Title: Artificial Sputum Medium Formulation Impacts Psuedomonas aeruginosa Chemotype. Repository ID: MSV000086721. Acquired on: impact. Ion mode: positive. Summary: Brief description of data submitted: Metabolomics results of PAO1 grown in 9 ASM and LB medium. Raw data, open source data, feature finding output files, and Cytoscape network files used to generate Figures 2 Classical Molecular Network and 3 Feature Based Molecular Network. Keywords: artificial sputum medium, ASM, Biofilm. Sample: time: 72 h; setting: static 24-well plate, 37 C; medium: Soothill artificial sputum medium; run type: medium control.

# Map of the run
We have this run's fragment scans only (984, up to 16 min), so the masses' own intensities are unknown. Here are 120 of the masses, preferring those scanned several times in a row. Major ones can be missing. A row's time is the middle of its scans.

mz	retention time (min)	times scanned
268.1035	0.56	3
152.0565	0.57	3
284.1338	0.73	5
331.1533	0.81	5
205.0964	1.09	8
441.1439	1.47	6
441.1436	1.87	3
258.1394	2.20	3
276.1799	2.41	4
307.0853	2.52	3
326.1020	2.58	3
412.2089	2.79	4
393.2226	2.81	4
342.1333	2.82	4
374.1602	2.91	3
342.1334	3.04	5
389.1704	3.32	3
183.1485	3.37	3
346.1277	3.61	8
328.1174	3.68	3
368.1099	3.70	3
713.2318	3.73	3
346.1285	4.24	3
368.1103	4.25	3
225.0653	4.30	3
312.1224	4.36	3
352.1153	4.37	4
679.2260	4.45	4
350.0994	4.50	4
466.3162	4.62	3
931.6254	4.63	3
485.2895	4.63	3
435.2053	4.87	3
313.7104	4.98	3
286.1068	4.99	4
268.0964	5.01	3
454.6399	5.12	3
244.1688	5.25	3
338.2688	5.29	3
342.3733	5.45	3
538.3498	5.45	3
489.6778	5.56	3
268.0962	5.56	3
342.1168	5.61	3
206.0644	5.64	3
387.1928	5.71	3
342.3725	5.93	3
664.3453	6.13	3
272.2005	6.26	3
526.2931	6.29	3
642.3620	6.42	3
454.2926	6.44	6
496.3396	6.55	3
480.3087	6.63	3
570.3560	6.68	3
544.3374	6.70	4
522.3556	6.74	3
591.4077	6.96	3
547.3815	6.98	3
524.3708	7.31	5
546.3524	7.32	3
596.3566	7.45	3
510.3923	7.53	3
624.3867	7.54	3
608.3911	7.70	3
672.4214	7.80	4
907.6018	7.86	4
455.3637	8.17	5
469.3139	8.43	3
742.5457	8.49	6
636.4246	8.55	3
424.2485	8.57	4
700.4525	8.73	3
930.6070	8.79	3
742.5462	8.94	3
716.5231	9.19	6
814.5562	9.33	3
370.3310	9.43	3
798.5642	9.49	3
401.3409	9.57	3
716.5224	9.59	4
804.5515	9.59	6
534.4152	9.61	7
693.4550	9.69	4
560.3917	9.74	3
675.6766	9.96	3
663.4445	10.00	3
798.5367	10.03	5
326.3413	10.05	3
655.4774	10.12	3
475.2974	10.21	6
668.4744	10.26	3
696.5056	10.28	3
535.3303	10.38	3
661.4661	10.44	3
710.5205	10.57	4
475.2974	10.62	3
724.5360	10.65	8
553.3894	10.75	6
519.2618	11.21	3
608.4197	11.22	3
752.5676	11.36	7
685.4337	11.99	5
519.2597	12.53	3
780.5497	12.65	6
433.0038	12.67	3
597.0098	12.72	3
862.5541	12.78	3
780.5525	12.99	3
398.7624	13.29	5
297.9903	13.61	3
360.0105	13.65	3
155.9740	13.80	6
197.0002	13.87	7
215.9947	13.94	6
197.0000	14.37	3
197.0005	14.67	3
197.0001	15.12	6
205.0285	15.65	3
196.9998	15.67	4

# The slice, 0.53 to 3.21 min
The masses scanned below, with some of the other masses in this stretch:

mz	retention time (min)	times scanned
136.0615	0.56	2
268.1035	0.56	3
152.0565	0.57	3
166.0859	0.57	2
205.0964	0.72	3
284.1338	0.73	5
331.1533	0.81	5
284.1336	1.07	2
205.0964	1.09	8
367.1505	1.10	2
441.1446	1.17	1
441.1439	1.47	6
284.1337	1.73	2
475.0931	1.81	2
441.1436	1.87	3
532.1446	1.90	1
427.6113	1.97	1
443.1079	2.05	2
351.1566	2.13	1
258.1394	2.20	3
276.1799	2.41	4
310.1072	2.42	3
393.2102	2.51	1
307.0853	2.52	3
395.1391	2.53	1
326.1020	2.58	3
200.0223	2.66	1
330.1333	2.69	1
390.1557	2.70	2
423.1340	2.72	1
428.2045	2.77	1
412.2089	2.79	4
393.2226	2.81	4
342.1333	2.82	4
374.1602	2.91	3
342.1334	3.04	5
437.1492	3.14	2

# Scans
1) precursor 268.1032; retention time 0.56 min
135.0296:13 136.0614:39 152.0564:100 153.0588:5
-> [M+H]+ of C10H13N5O4; best candidate, uncertain: 2'-Deoxyguanosine, N=c1nc(O)c2ncn(C3CC(O)C(CO)O3)c2[nH]1. (p = 0.58). Class: Purine nucleosides.
Structure candidates for C10H13N5O4 [M+H]+, most likely first: 2'-Deoxyguanosine, N=c1nc(O)c2ncn(C3CC(O)C(CO)O3)c2[nH]1: 58%; something else: 42%
Peaks: 152.0564 C5H6N5O+ (C5H8O3 lost); 136.0614 C5H6N5+ (C5H8O4 lost); 135.0296 C5H3N4O+ (C5H11NO3 lost)

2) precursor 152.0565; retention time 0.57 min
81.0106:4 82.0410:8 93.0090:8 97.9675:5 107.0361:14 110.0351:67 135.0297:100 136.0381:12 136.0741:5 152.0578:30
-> Ion formula C5H6N5O+; adduct and structure open. (p = 1.00). Class: Imidazopyrimidines.
Peaks: 152.0578 precursor; 136.0381 C5H4N4O+•; 135.0297 C5H3N4O+ (NH3 lost); 110.0351 C4H4N3O+ (CH2N2 lost); 107.0361 C4H3N4+ (CH3NO lost); 93.0090 C4HN2O+ (CH5N3 lost)

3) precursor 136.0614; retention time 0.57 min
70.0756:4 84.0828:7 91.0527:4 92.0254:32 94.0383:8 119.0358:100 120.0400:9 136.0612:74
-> Ion formula C5H6N5+; adduct and structure open. (p = 0.98). Class: Imidazopyrimidines. This scan alone may not settle the call.
Peaks: 136.0612 precursor; 119.0358 C5H3N4+ (NH3 lost)

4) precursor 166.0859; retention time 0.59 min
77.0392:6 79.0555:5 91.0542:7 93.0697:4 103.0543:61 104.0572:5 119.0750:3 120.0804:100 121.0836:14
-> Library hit: Phenylalanine; C9H11NO2; [M+H]+; c1ccccc1CC(N)C(=O)O. (Organic acids and derivatives / Carboxylic acids and derivatives).
Peaks: 120.0804 C8H10N+ phenylalanine immonium; 103.0543 C8H7+ (CH5NO2 lost); 93.0697 C7H9+ (piece *Cc1ccccc1); 91.0542 C7H7+ benzyl/tropylium

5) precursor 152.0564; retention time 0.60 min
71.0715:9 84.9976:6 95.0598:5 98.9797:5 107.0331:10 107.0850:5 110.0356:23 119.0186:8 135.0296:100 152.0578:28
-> Ion formula C5H6N5O+; adduct and structure open. (p = 0.98). Class: Imidazopyrimidines. This scan alone may not settle the call.
Peaks: 152.0578 precursor; 135.0296 C5H3N4O+ (NH3 lost); 110.0356 C4H4N3O+ (CH2N2 lost)

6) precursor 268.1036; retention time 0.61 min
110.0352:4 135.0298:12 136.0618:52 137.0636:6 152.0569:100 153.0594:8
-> [M+H]+ of C10H13N5O4; probably Adenosine, Nc1ncnc2c1ncn2C1OC(CO)C(O)C1O or a near isomer. (p = 0.81).
Structure candidates for C10H13N5O4 [M+H]+, most likely first: Adenosine, Nc1ncnc2c1ncn2C1OC(CO)C(O)C1O: 40%; something else: 60%
Peaks: 152.0569 C5H6N5O+ (C5H8O3 lost); 136.0618 C5H6N5+ (C5H8O4 lost); 135.0298 C5H3N4O+ (C5H11NO3 lost)

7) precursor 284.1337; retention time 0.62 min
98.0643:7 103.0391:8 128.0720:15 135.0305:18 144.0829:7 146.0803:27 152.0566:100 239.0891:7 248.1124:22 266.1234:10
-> Best ion formula, uncertain: C10H22NO8+. This scan alone may not settle the call.

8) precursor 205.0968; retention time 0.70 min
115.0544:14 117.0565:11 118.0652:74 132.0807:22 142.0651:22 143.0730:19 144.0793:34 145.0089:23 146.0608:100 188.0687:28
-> [M+H]+ of C11H12N2O2; best candidate, uncertain: Tryptophan, NC(Cc1c[nH]c2ccccc12)C(=O)O. (p = 0.69). Class: Indoles and derivatives.
Structure candidates for C11H12N2O2 [M+H]+, most likely first: Tryptophan, NC(Cc1c[nH]c2ccccc12)C(=O)O: 69%; something else: 31%
Peaks: 146.0608 C9H8NO+ (C2H5NO lost); 143.0730 C10H9N+•; 142.0651 C10H8N+ (CH5NO2 lost); 132.0807 C9H10N+ (C2H3NO2 lost); 118.0652 C8H8N+ (C3H5NO2 lost); 117.0565 C8H7N+•; 115.0544 C9H7+ (C2H6N2O2 lost)

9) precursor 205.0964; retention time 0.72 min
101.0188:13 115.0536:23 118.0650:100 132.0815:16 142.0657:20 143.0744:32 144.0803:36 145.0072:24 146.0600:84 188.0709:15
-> [M+H]+ of C11H12N2O2; best candidate, uncertain: Tryptophan, NC(Cc1c[nH]c2ccccc12)C(=O)O. (p = 0.69). Class: Indoles and derivatives.
Structure candidates for C11H12N2O2 [M+H]+, most likely first: Tryptophan, NC(Cc1c[nH]c2ccccc12)C(=O)O: 69%; something else: 31%
Peaks: 188.0709 C11H10NO2+ (NH3 lost); 146.0600 C9H8NO+ (C2H5NO lost); 144.0803 C10H10N+ (CH3NO2 lost); 142.0657 C10H8N+ (CH5NO2 lost); 132.0815 C9H10N+ (C2H3NO2 lost); 118.0650 C8H8N+ (C3H5NO2 lost); 115.0536 C9H7+ (C2H6N2O2 lost)

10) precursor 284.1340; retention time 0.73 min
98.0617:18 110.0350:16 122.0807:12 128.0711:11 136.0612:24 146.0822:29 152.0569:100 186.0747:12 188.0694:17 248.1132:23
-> Best ion formula, uncertain: C10H22NO8+. This scan alone may not settle the call.

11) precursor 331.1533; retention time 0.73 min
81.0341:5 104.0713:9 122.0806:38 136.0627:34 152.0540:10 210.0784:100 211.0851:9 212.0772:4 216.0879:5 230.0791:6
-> Small ions: 122.0806 C4H12NO3+, 104.0713 C4H10NO2+.

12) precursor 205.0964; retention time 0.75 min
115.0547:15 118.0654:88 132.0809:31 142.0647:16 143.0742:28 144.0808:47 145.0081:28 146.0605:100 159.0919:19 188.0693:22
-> Level 3: C11H12N2O2 | [M+H]+ | Tryptophan or isomer | NC(Cc1c[nH]c2ccccc12)C(=O)O. Compound class: Organoheterocyclic compounds / Indoles and derivatives.
Peaks: 159.0919 C10H11N2+ (CH2O2 lost); 146.0605 C9H8NO+ (C2H5NO lost); 144.0808 C10H10N+ (CH3NO2 lost); 142.0647 C10H8N+ (CH5NO2 lost); 132.0809 C9H10N+ (C2H3NO2 lost); 118.0654 C8H8N+ (C3H5NO2 lost); 115.0547 C9H7+ (C2H6N2O2 lost)

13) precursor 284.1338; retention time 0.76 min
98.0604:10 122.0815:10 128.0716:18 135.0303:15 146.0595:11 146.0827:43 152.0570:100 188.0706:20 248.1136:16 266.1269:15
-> Best ion formula, uncertain: C10H22NO8+. This scan alone may not settle the call. Some main peaks are unassigned, so the spectrum may be mixed.

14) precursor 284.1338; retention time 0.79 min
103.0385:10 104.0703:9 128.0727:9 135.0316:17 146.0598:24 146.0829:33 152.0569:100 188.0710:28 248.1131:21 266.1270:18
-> Best ion formula, uncertain: C10H22NO8+. This scan alone may not settle the call.

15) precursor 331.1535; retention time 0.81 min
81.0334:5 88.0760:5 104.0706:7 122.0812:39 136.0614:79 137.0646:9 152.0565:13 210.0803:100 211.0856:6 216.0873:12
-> Small ions: 122.0812 C4H12NO3+, 104.0706 C4H10NO2+, 88.0760 C4H10NO+.

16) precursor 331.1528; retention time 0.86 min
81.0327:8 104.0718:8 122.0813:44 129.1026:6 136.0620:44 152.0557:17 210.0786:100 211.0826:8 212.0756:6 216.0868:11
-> Small ions: 129.1026 C6H13N2O+, 122.0813 C4H12NO3+.

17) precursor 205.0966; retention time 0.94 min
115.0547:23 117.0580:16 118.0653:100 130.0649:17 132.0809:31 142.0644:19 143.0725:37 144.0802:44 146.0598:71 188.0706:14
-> Tryptophan, C11H12N2O2, [M+H]+, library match (level 2). SMILES NC(Cc1c[nH]c2ccccc12)C(=O)O. (Indoles and derivatives).
Peaks: 188.0706 C11H10NO2+ (NH3 lost); 146.0598 C9H8NO+ (C2H5NO lost); 144.0802 C10H10N+ (CH3NO2 lost); 143.0725 C10H9N+•; 142.0644 C10H8N+ (CH5NO2 lost); 132.0809 C9H10N+ (piece *Cc1c[nH]c2ccccc12); 130.0649 C9H8N+ indolylmethyl (quinolinium); 118.0653 C8H8N+ (piece *c1c[nH]c2ccccc12); 117.0580 C8H7N+•; 115.0547 C9H7+ (C2H6N2O2 lost)

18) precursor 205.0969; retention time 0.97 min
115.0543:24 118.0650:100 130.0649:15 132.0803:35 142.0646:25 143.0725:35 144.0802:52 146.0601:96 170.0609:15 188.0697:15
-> [M+H]+ of Tryptophan (C11H12N2O2); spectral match. NC(Cc1c[nH]c2ccccc12)C(=O)O. Class: Organoheterocyclic compounds > Indoles and derivatives.
Peaks: 188.0697 C11H10NO2+ (NH3 lost); 170.0609 C11H8NO+ (H2O + NH3 lost); 146.0601 C9H8NO+ (C2H5NO lost); 144.0802 C10H10N+ (CH3NO2 lost); 143.0725 C10H9N+•; 142.0646 C10H8N+ (CH5NO2 lost); 132.0803 C9H10N+ (piece *Cc1c[nH]c2ccccc12); 130.0649 C9H8N+ indolylmethyl (quinolinium); 118.0650 C8H8N+ (piece *c1c[nH]c2ccccc12); 115.0543 C9H7+ (C2H6N2O2 lost)

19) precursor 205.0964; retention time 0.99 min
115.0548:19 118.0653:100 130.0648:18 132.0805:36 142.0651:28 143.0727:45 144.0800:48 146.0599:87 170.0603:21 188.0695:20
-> [M+H]+ of Tryptophan (C11H12N2O2); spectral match. NC(Cc1c[nH]c2ccccc12)C(=O)O. Class: Indoles and derivatives.
Peaks: 188.0695 C11H10NO2+ (NH3 lost); 170.0603 C11H8NO+ (H2O + NH3 lost); 146.0599 C9H8NO+ (C2H5NO lost); 144.0800 C10H10N+ (CH3NO2 lost); 143.0727 C10H9N+•; 142.0651 C10H8N+ (CH5NO2 lost); 132.0805 C9H10N+ (piece *Cc1c[nH]c2ccccc12); 130.0648 C9H8N+ indolylmethyl (quinolinium); 118.0653 C8H8N+ (piece *c1c[nH]c2ccccc12); 115.0548 C9H7+ (C2H6N2O2 lost)

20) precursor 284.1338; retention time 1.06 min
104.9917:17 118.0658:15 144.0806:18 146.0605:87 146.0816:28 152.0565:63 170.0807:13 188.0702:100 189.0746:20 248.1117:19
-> Small ions: 146.0816 C6H12NO3+, 118.0658 C8H8N+.

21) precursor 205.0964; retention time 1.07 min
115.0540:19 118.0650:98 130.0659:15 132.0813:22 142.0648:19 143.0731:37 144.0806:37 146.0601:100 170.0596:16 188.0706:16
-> Tryptophan, C11H12N2O2, [M+H]+, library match (level 2). SMILES OC(=O)C(N)Cc1c[nH]c2ccccc12. (Organoheterocyclic compounds / Indoles and derivatives).
Peaks: 188.0706 C11H10NO2+ (NH3 lost); 170.0596 C11H8NO+ (H2O + NH3 lost); 146.0601 C9H8NO+ (C2H5NO lost); 144.0806 C10H10N+ (CH3NO2 lost); 143.0731 C10H9N+•; 142.0648 C10H8N+ (CH5NO2 lost); 132.0813 C9H10N+ (piece *Cc1c[nH]c2ccccc12); 130.0659 C9H8N+ indolylmethyl (quinolinium); 118.0650 C8H8N+ (piece *c1c[nH]c2ccccc12); 115.0540 C9H7+ (C2H6N2O2 lost)

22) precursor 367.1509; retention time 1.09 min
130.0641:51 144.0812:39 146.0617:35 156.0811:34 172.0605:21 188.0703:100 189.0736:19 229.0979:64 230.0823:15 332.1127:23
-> [M+H]+ of C17H22N2O7; best candidate, uncertain: 1-beta-D-Glucopyranosyl-L-tryptophan, NC(Cc1cn(C2OC(CO)C(O)C(O)C2O)c2ccccc12)C(=O)O. (p = 0.68). Class: Nucleoside and nucleotide analogues.
Structure candidates for C17H22N2O7 [M+H]+, most likely first: 1-beta-D-Glucopyranosyl-L-tryptophan, NC(Cc1cn(C2OC(CO)C(O)C(O)C2O)c2ccccc12)C(=O)O: 68%; Tryptophan 2-C-mannoside, NC(Cc1c(C2OC(CO)C(O)C(O)C2O)[nH]c2ccccc12)C(=O)O: 9%; something else: 23%
Peaks: 332.1127 C17H18NO6+ (H2O + NH3 lost); 230.0823 C13H12NO3+ (C4H11NO4 lost); 229.0979 C13H13N2O2+ (C4H10O5 lost); 188.0703 C11H10NO2+ (C6H13NO5 lost); 172.0605 C7H10NO4+ (C10H13NO3 lost); 156.0811 C11H10N+; 144.0812 C10H10N+

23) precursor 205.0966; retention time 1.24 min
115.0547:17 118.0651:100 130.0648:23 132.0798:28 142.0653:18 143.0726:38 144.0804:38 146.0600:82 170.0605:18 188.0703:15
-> [M+H]+ of Tryptophan (C11H12N2O2); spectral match. C(c1c[nH]c2ccccc12)C(N)C(=O)O. Compound class: Organoheterocyclic compounds / Indoles and derivatives.
Peaks: 188.0703 C11H10NO2+ (NH3 lost); 170.0605 C11H8NO+ (H2O + NH3 lost); 146.0600 C9H8NO+ (C2H5NO lost); 144.0804 C10H10N+ (CH3NO2 lost); 143.0726 C10H9N+•; 142.0653 C10H8N+ (CH5NO2 lost); 132.0798 C9H10N+ (piece *Cc1c[nH]c2ccccc12); 130.0648 C9H8N+ indolylmethyl (quinolinium); 118.0651 C8H8N+ (piece *c1c[nH]c2ccccc12); 115.0547 C9H7+ (C2H6N2O2 lost)

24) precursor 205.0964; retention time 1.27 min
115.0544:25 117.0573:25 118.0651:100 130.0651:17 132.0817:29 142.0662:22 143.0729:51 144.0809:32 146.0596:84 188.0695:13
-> Tryptophan, C11H12N2O2, [M+H]+, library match (level 2). SMILES NC(Cc1c[nH]c2ccccc12)C(=O)O. (Organoheterocyclic compounds > Indoles and derivatives).
Peaks: 146.0596 C9H8NO+ (C2H5NO lost); 144.0809 C10H10N+ (CH3NO2 lost); 143.0729 C10H9N+•; 132.0817 C9H10N+ (piece *Cc1c[nH]c2ccccc12); 130.0651 C9H8N+ indolylmethyl (quinolinium); 118.0651 C8H8N+ (piece *c1c[nH]c2ccccc12); 117.0573 C8H7N+•; 115.0544 C9H7+ (C2H6N2O2 lost)

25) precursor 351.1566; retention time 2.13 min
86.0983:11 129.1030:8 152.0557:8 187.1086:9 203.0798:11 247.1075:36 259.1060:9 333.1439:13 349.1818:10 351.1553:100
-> Small ions: 129.1030 C6H13N2O+. Ranked ion formulas (unconfirmed): C17H23N2O6+ 0.10.

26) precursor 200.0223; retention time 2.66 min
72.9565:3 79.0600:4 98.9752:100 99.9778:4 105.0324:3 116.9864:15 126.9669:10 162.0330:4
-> Likely inorganic or metal-containing ion. (p = 0.80)

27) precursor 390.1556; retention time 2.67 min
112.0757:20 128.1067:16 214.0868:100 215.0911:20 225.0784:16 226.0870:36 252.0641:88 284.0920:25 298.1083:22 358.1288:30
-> Neutral losses: CH4O to 358.1288.

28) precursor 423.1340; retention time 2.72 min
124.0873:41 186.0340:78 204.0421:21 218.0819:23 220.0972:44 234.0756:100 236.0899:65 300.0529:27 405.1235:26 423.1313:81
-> Neutral losses: H2O to 405.1235.

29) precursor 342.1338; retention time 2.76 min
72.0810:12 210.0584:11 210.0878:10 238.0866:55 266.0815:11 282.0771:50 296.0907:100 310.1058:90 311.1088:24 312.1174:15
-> Ion formula C19H20NO5+; adduct and structure open. (p = 0.98).
Peaks: 310.1058 C18H16NO4+ (CH4O lost); 296.0907 C17H14NO4+ (C2H6O lost); 282.0771 C16H12NO4+ (C3H8O lost); 266.0815 C16H12NO3+ (C3H8O2 lost); 238.0866 C15H12NO2+ (C4H8O3 lost); 72.0810 C4H10N+

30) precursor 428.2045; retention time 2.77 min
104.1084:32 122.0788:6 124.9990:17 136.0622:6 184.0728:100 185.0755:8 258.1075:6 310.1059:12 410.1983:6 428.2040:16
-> A weak lead: LPC 9:1;O2, C17H34NO9P, [M+H]+. (p = 0.60).
Peaks: 428.2040 precursor; 310.1059 C11H21NO7P+ (C6H14O2 lost); 124.9990 C2H6O4P+

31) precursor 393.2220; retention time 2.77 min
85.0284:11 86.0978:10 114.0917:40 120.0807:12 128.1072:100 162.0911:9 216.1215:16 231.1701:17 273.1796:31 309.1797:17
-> Ion C17H33N2O8+, likely [M+H]+ of C17H32N2O8; structure open. This scan alone may not settle the call. (p = 0.79).
Peaks: 309.1797 C16H25N2O4+; 273.1796 C13H25N2O4+ (C4H8O4 lost); 231.1701 C11H23N2O3+ (C6H10O5 lost); 162.0911 C10H12NO+; 128.1072 C7H14NO+; 120.0807 C8H10N+; 114.0917 C6H12NO+; 85.0284 C4H5O2+

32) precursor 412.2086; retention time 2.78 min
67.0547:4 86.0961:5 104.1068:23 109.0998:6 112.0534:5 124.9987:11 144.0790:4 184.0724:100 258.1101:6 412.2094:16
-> A weak lead: LPC 9:1;O, C17H34NO8P, [M+H]+. (p = 0.56).
Peaks: 412.2094 precursor; 258.1101 C8H21NO6P+ (C9H14O2 lost); 104.1068 C5H14NO+; 86.0961 C5H12N+; 67.0547 C5H7+

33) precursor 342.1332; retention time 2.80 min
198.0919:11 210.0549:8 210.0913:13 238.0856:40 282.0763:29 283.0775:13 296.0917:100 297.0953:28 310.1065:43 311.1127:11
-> Ion formula C19H20NO5+; adduct and structure open. (p = 0.98).
Peaks: 310.1065 C18H16NO4+ (CH4O lost); 296.0917 C17H14NO4+ (C2H6O lost); 282.0763 C16H12NO4+ (C3H8O lost); 238.0856 C15H12NO2+ (C4H8O3 lost); 210.0913 C14H12NO+ (C5H8O4 lost); 210.0549 C13H8NO2+ (C6H12O3 lost); 198.0919 C13H12NO+ (C6H8O4 lost)

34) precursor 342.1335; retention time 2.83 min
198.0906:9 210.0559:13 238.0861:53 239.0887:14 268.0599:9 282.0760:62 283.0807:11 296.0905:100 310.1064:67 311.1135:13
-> Ion formula C19H20NO5+; adduct and structure open. (p = 0.98).
Peaks: 311.1135 C18H17NO4+•; 310.1064 C18H16NO4+ (CH4O lost); 296.0905 C17H14NO4+ (C2H6O lost); 282.0760 C16H12NO4+ (C3H8O lost); 268.0599 C15H10NO4+ (C4H10O lost); 238.0861 C15H12NO2+ (C4H8O3 lost); 210.0559 C13H8NO2+ (C6H12O3 lost); 198.0906 C13H12NO+ (C6H8O4 lost)

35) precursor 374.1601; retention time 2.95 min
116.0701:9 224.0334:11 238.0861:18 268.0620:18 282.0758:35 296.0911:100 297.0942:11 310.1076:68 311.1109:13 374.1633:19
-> Best ion formula, uncertain: C20H24NO6+. (p = 0.90).
Structure candidates for C20H23NO6 [M+H]+, most likely first: CCOC(=O)c1c(C)nc(C)c(C(=O)OCC)c1-c1ccc(O)c(OC)c1: 15%; CCOc1cc(-c2c(C(=O)OC)c(C)nc(C)c2C(=O)OC)ccc1OC: 7%; COCOc1c(OC)ccc2cc(-c3cc(OC)c(OC)c(OC)c3)[nH]c12: 6%; COCOc1c(OC)ccc2[nH]c(-c3cc(OC)c(OC)c(OC)c3)cc12: 5%; something else: 67%
Peaks: 374.1633 precursor; 310.1076 C18H16NO4+; 296.0911 C17H14NO4+; 238.0861 C15H12NO2+ (C5H12O4 lost); 116.0701 C5H10NO2+

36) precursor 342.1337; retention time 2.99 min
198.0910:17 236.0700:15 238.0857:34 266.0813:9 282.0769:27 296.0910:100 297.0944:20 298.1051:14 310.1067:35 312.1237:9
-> Ion formula C19H20NO5+; adduct and structure open. (p = 0.98).
Peaks: 312.1237 C18H18NO4+ (CH2O lost); 310.1067 C18H16NO4+ (CH4O lost); 296.0910 C17H14NO4+ (C2H6O lost); 282.0769 C16H12NO4+ (C3H8O lost); 266.0813 C16H12NO3+ (C3H8O2 lost); 238.0857 C15H12NO2+ (C4H8O3 lost); 236.0700 C15H10NO2+ (C4H10O3 lost); 198.0910 C13H12NO+ (C6H8O4 lost)

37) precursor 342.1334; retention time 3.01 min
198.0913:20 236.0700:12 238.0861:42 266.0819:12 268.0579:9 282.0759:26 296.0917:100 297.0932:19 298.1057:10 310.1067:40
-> Ion formula C19H20NO5+; adduct and structure open. (p = 0.98).
Peaks: 310.1067 C18H16NO4+ (CH4O lost); 298.1057 C17H16NO4+ (C2H4O lost); 296.0917 C17H14NO4+ (C2H6O lost); 282.0759 C16H12NO4+ (C3H8O lost); 266.0819 C16H12NO3+ (C3H8O2 lost); 238.0861 C15H12NO2+ (C4H8O3 lost); 236.0700 C15H10NO2+ (C4H10O3 lost); 198.0913 C13H12NO+ (C6H8O4 lost)

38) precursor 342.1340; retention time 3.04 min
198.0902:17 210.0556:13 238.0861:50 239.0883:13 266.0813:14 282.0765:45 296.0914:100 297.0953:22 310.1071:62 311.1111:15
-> Ion formula C19H20NO5+; adduct and structure open. (p = 0.98).
Peaks: 310.1071 C18H16NO4+ (CH4O lost); 296.0914 C17H14NO4+ (C2H6O lost); 282.0765 C16H12NO4+ (C3H8O lost); 266.0813 C16H12NO3+ (C3H8O2 lost); 238.0861 C15H12NO2+ (C4H8O3 lost); 210.0556 C13H8NO2+ (C6H12O3 lost); 198.0902 C13H12NO+ (C6H8O4 lost)

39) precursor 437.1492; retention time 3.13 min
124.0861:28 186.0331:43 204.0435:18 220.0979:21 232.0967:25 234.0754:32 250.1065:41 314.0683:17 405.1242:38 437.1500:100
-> Ion C19H25N4O6S+, likely [M+H]+ of C19H24N4O6S; structure open. (p = 0.94).
Peaks: 437.1500 precursor; 405.1242 C18H21N4O5S+ (CH4O lost); 314.0683 C13H16NO6S+ (C6H9N3 lost); 250.1065 C13H16NO4+ (C6H9N3O2S lost); 234.0754 C12H12NO4+; 232.0967 C13H14NO3+; 220.0979 C12H14NO3+; 124.0861 C6H10N3+

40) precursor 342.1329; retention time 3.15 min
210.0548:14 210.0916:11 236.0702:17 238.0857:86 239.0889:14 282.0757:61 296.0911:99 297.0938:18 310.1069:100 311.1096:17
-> Ion formula C19H20NO5+; adduct and structure open. (p = 0.98).
Peaks: 310.1069 C18H16NO4+ (CH4O lost); 296.0911 C17H14NO4+ (C2H6O lost); 282.0757 C16H12NO4+ (C3H8O lost); 238.0857 C15H12NO2+ (C4H8O3 lost); 236.0702 C15H10NO2+ (C4H10O3 lost); 210.0916 C14H12NO+ (C5H8O4 lost); 210.0548 C13H8NO2+ (C6H12O3 lost)

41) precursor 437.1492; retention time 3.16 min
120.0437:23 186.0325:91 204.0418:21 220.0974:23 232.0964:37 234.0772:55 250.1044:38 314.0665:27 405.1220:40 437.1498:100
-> Ion C19H25N4O6S+, likely [M+H]+ of C19H24N4O6S; structure open. This scan alone may not settle the call. (p = 0.90).
Peaks: 437.1498 precursor; 405.1220 C18H21N4O5S+ (CH4O lost); 314.0665 C16H12NO6+; 250.1044 C8H16N3O6+ (C11H9NS lost); 234.0772 C12H12NO4+; 232.0964 C13H14NO3+; 220.0974 C12H14NO3+; 204.0418 C11H8O4+•; 186.0325 C6H8N3O2S+; 120.0437 C7H6NO+

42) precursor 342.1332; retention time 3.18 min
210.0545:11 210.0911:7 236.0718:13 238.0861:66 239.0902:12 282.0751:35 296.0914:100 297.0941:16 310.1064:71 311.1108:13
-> Ion formula C19H20NO5+; adduct and structure open. (p = 0.98).
Peaks: 310.1064 C18H16NO4+ (CH4O lost); 296.0914 C17H14NO4+ (C2H6O lost); 282.0751 C16H12NO4+ (C3H8O lost); 238.0861 C15H12NO2+ (C4H8O3 lost); 236.0718 C15H10NO2+ (C4H10O3 lost); 210.0911 C14H12NO+ (C5H8O4 lost); 210.0545 C13H8NO2+ (C6H12O3 lost)

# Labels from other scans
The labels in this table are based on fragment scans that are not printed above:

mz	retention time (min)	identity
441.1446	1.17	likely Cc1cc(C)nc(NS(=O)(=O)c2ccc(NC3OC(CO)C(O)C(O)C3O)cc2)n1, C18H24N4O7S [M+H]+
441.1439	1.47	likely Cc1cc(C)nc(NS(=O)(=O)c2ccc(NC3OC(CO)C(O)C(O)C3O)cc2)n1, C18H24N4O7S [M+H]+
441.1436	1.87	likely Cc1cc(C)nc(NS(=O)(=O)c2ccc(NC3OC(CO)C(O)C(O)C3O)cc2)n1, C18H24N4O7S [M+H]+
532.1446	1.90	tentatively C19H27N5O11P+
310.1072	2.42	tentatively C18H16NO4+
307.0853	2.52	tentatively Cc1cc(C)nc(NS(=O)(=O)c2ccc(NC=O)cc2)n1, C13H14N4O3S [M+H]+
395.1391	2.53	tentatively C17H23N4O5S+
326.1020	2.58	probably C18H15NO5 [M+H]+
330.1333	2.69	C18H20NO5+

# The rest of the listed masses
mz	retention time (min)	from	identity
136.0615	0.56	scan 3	probably C5H6N5+
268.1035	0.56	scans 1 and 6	likely Adenosine or an isomer, C10H13N5O4 [M+H]+
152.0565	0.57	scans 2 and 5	C5H6N5O+
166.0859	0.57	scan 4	putatively Phenylalanine, C9H11NO2 [M+H]+
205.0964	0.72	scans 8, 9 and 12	tentatively Tryptophan, C11H12N2O2 [M+H]+
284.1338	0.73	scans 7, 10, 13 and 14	tentatively C10H22NO8+
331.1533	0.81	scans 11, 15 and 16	no label
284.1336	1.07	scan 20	no label
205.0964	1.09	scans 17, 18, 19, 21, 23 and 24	putatively Tryptophan, C11H12N2O2 [M+H]+
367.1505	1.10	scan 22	tentatively 1-beta-D-Glucopyranosyl-L-tryptophan, C17H22N2O7 [M+H]+
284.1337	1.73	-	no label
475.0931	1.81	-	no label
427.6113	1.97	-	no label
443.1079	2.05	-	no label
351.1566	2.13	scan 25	no label
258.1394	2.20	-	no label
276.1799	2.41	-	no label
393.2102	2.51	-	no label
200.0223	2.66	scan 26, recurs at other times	probably an inorganic or metal-containing ion (perhaps background, or a peak's tail)
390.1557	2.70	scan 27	no label
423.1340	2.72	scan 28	no label
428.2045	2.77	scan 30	tentatively LPC 9:1;O2, C17H34NO9P [M+H]+
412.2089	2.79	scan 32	tentatively LPC 9:1;O, C17H34NO8P [M+H]+
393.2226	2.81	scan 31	probably C17H32N2O8 [M+H]+
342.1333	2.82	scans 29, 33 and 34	C19H20NO5+
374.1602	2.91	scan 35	tentatively C20H24NO6+
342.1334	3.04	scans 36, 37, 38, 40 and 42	C19H20NO5+
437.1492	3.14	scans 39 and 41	probably C19H24N4O6S [M+H]+